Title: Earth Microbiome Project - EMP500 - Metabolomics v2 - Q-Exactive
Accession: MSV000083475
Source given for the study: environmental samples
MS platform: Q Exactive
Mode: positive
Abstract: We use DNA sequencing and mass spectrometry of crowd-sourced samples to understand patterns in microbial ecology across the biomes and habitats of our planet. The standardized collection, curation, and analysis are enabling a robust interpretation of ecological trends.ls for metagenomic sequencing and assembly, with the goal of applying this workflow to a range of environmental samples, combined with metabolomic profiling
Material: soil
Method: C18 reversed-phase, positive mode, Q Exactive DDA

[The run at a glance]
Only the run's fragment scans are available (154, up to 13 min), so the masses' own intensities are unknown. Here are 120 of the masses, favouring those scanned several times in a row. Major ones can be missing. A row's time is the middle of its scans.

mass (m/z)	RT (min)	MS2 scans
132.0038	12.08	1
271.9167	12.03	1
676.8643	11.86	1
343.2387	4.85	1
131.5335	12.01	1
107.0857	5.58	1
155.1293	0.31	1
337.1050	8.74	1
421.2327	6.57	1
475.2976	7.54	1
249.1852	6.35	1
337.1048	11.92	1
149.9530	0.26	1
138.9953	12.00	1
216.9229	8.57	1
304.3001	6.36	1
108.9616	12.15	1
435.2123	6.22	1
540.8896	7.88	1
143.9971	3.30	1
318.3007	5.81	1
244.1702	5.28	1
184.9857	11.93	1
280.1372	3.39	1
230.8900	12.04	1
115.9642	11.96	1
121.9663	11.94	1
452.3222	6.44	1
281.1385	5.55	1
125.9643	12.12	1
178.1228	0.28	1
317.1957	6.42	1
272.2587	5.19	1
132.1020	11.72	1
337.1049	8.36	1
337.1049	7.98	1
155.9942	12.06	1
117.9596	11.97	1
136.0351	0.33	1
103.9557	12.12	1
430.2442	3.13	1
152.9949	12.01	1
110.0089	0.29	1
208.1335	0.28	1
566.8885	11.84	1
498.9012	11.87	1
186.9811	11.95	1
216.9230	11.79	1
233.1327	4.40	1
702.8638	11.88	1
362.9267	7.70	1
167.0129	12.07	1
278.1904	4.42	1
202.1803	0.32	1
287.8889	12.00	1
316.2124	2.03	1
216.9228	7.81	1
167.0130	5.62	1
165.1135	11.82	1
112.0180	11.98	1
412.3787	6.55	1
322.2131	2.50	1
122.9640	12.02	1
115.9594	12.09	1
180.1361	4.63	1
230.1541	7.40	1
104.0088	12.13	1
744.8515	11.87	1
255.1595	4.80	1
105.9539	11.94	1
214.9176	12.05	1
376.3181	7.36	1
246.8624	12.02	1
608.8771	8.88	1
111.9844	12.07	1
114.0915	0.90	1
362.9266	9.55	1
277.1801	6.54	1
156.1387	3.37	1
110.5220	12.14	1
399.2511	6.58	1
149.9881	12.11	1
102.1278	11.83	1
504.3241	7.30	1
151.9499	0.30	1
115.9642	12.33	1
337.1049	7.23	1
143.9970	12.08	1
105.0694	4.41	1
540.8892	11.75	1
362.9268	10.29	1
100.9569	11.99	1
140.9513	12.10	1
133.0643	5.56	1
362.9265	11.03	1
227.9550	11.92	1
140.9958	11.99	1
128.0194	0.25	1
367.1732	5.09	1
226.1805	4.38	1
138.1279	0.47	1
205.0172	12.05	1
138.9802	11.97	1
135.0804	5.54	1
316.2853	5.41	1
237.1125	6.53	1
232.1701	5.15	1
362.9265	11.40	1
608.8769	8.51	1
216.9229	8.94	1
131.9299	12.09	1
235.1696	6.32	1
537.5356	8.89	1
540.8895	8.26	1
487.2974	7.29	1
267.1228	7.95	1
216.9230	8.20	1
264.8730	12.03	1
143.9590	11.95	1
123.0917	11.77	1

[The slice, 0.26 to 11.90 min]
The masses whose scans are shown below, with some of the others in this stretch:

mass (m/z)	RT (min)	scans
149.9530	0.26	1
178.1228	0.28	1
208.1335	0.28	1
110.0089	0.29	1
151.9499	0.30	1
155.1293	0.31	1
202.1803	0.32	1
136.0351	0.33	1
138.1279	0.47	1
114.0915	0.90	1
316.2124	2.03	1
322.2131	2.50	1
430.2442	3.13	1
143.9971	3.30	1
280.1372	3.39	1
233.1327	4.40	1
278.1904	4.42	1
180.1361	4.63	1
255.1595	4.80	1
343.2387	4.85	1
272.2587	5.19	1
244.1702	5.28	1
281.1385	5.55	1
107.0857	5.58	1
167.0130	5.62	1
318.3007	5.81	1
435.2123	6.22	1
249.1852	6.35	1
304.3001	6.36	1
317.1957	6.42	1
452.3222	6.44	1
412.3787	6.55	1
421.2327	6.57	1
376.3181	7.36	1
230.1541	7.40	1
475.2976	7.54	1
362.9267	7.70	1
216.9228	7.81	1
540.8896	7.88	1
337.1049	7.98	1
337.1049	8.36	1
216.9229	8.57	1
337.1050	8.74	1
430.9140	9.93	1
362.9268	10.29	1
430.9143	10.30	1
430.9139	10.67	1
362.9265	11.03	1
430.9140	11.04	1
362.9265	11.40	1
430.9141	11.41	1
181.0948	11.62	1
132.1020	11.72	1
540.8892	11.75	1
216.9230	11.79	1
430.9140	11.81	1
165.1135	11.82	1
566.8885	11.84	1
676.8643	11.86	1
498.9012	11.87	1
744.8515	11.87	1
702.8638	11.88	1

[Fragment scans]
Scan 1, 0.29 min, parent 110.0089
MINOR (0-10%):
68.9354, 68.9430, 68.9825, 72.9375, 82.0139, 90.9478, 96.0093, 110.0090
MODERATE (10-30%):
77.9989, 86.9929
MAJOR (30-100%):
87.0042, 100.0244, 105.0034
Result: Reads as magnesium adduct ion (MgC3H4NO2+). Estimated probability 0.83.

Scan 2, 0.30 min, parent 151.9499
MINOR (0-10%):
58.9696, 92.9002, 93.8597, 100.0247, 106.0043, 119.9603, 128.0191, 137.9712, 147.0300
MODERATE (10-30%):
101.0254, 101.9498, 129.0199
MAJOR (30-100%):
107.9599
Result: Likely inorganic or metal-containing ion. This scan alone may not settle the call. Estimated probability 0.78.

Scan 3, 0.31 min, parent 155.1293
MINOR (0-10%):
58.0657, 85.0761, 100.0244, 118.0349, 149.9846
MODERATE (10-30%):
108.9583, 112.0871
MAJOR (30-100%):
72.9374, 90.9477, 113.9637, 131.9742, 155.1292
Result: Ion formula probably C7H15N4+. This ion alone may not settle the call. Some main peaks are unassigned, so the spectrum may be mixed.

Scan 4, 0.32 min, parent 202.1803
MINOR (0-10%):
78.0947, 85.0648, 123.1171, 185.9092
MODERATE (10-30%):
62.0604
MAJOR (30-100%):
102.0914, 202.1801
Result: Likely 4-Hydroxy-1-(2-hydroxyethyl)-2,2,6,6-tetramethylpiperidine, CC1(C)CC(O)CC(C)(C)N1CCO (C11H23NO2, [M+H]+). Estimated probability 0.78.
Chance of each structure for C11H23NO2 [M+H]+:
4-Hydroxy-1-(2-hydroxyethyl)-2,2,6,6-tetramethylpiperidine, CC1(C)CC(O)CC(C)(C)N1CCO, p=78%
1-(2-hydroxyethyl)-2,2,5,6-tetramethylpiperidin-4-ol, CC1C(O)CC(C)(C)N(CCO)C1C, p=4%
1-(2-hydroxyethyl)-2,2,5,5-tetramethylpiperidin-4-ol, CC1(C)CN(CCO)C(C)(C)CC1O, p=4%
other, p=14%
Fragment ions:
62.0604 = C2H8NO+
85.0648 = C5H9O+
102.0914 = C5H12NO+
123.1171 = C9H15+
202.1801 = precursor

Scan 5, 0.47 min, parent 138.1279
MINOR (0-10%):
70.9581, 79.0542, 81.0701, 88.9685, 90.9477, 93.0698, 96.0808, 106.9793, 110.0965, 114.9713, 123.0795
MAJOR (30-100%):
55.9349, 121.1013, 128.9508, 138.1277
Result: The ion is C9H16N+.

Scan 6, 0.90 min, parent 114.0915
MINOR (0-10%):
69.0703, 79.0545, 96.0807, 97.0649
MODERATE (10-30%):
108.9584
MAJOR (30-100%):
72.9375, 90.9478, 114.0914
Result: Ion formula probably C6H12NO+. Some main peaks are unassigned, so the spectrum may be mixed.

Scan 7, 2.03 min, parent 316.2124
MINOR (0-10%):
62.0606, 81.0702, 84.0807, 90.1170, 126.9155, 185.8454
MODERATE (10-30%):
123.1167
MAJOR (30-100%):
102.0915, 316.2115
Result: Likely formula C16H29NO5 ([M+H]+, ion C16H30NO5+). Estimated probability 0.88. Class: Fatty Acyls.
Chance of each structure for C16H29NO5 [M+H]+:
COC(=O)CCC(=O)OCCN1C(C)(C)CC(O)CC1(C)C, p=11%
CC1(C)CC(OC(=O)CCCC(=O)O)CC(C)(C)N1CCO (in silico), p=3%
COC(=O)CCC(=O)OC1CC(C)(C)N(CCO)C(C)(C)C1 (in silico), p=3%
other, p=83%
Fragment ions:
62.0606 = C2H8NO+
81.0702 = C6H9+
84.0807 = C5H10N+
102.0915 = C5H12NO+
123.1167 = C9H15+
316.2115 = precursor

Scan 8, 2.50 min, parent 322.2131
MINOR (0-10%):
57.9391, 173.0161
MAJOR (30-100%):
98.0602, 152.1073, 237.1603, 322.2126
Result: Likely formula C17H27N3O3 ([M+H]+, ion C17H28N3O3+). Estimated probability 0.73.
Fragment ions:
98.0602 = C5H8NO+
152.1073 = C9H14NO+
237.1603 = C13H21N2O2+ (loss of C4H7NO)
322.2126 = precursor

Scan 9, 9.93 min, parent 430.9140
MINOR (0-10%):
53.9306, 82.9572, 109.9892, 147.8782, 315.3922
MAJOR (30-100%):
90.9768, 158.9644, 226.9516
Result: Likely salt cluster ion. Estimated probability 0.84.

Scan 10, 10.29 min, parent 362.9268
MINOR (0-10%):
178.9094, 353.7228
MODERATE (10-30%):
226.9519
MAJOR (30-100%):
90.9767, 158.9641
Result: Likely salt cluster ion. Estimated probability 0.94.

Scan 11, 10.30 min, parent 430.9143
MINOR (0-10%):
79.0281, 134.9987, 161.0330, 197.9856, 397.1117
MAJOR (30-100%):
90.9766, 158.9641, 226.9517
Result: Likely salt cluster ion. Estimated probability 0.84.

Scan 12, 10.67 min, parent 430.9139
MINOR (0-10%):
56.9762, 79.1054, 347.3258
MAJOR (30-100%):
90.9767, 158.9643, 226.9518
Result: Likely salt cluster ion. Estimated probability 0.84.

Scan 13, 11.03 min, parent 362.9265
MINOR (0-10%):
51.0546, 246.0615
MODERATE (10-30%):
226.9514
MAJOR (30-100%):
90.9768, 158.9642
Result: Likely salt cluster ion. Estimated probability 0.94.

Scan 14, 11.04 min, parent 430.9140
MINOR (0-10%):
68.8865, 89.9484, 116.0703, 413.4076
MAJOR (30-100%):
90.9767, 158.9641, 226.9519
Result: Likely salt cluster ion. Estimated probability 0.84.

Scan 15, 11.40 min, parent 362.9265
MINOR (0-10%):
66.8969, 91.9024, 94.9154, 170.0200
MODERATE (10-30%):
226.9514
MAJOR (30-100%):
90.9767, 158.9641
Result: Likely salt cluster ion. Estimated probability 0.94.

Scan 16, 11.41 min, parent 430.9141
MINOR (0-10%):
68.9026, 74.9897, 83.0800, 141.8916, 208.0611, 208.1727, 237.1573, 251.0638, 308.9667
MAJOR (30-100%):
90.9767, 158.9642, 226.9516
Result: Likely salt cluster ion. Estimated probability 0.84.

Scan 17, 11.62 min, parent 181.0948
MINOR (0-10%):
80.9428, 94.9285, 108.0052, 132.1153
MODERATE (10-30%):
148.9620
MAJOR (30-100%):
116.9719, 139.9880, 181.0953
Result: Ion formula probably C7H14N2NaO2+. Some main peaks are unassigned, so the spectrum may be mixed.

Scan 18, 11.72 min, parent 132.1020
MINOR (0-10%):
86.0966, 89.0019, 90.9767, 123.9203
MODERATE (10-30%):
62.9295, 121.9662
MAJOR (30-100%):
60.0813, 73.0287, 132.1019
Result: Likely formula C6H14NO2 ([M]+, ion C6H14NO2+). Estimated probability 0.80. Class: Organonitrogen compounds.
Chance of each structure:
2-formyloxyethyl(trimethyl)azanium, C[N+](C)(C)CCOC=O as [M]+, p=44%
Beta-alanine betaine, C[N+](C)(C)CCC(=O)[O-] as [M+H]+, p=11%
other, p=45%
Fragment ions:
60.0813 = C3H10N+ (loss of C3H4O2)
73.0287 = C3H5O2+ (loss of C3H9N)
132.1019 = precursor

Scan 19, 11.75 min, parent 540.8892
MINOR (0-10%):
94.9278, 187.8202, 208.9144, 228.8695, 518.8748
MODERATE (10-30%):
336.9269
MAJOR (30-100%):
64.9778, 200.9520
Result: Likely inorganic or metal-containing ion. Estimated probability 0.80.

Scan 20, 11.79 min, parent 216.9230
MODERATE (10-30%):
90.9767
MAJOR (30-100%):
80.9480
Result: Reads as salt cluster ion (C2H2O4ClNa4+). Estimated probability 0.97.

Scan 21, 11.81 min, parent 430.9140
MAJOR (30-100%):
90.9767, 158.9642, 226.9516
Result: Likely salt cluster ion. Estimated probability 0.84.

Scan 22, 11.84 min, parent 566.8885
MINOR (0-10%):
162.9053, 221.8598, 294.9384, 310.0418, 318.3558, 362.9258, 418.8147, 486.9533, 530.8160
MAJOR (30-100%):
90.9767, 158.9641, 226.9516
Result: Likely salt cluster ion. Estimated probability 0.80.

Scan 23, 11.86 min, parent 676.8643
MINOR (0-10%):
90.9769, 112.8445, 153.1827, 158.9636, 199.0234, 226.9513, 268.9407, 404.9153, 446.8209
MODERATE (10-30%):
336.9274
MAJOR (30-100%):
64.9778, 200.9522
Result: Likely inorganic or metal-containing ion. Estimated probability 0.80.

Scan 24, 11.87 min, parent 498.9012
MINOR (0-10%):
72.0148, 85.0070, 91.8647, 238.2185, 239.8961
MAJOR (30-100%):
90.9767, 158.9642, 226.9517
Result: Likely salt cluster ion. Estimated probability 0.96.

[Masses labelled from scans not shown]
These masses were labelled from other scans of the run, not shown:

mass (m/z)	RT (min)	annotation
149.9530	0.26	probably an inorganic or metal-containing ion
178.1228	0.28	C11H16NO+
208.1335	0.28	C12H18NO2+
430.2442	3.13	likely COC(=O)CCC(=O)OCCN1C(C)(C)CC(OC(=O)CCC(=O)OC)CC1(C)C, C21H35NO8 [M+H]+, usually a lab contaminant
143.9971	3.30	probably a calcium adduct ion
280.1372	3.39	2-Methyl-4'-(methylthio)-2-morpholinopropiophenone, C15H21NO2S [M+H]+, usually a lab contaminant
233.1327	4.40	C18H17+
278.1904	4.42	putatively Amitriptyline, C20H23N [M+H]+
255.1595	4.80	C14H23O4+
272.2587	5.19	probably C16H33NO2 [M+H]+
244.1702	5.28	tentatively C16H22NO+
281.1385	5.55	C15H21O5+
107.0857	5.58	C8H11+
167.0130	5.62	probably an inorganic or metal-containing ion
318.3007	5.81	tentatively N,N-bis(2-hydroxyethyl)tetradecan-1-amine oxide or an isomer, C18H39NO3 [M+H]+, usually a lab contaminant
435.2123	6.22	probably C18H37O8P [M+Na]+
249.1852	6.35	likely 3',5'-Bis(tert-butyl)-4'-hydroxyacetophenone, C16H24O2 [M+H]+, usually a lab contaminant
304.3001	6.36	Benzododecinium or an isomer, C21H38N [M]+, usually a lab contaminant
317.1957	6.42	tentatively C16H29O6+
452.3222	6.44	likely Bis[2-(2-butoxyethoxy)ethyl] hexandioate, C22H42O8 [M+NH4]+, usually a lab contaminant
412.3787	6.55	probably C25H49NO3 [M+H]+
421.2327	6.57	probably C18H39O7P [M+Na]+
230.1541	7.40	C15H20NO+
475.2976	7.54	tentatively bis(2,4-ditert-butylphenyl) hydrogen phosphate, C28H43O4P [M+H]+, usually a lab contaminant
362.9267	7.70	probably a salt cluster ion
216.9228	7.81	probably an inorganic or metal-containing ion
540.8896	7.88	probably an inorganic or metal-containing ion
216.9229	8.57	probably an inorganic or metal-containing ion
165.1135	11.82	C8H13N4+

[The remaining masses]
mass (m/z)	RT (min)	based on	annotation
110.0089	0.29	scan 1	probably a magnesium adduct ion
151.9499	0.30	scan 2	probably an inorganic or metal-containing ion
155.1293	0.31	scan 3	tentatively C7H15N4+ (the spectrum may be mixed)
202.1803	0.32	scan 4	likely 4-Hydroxy-1-(2-hydroxyethyl)-2,2,6,6-tetramethylpiperidine, C11H23NO2 [M+H]+, usually a lab contaminant
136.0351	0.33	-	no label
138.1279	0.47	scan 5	probably C9H16N+
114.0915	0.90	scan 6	tentatively C6H12NO+ (the spectrum may be mixed)
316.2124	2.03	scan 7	probably C16H29NO5 [M+H]+
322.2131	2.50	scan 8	probably C17H27N3O3 [M+H]+
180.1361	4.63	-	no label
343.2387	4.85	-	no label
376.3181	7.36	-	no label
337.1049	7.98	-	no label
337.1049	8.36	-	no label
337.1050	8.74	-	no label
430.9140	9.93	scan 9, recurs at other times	probably a salt cluster ion (perhaps background, or a peak's tail)
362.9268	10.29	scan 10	probably a salt cluster ion
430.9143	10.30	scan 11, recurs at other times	probably a salt cluster ion (perhaps background, or a peak's tail)
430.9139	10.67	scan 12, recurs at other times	probably a salt cluster ion (perhaps background, or a peak's tail)
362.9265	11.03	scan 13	probably a salt cluster ion
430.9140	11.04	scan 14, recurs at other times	probably a salt cluster ion (perhaps background, or a peak's tail)
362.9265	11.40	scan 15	probably a salt cluster ion
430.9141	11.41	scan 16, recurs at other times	probably a salt cluster ion (perhaps background, or a peak's tail)
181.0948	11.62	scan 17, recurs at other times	tentatively C7H14N2NaO2+ (the spectrum may be mixed) (perhaps background, or a peak's tail)
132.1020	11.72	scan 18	probably C6H14NO2 [M]+
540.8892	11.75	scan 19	probably an inorganic or metal-containing ion
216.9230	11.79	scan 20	probably a salt cluster ion
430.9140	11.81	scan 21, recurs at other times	probably a salt cluster ion (perhaps background, or a peak's tail)
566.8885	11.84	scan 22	probably a salt cluster ion
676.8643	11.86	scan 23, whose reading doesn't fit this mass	no label
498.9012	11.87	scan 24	probably a salt cluster ion
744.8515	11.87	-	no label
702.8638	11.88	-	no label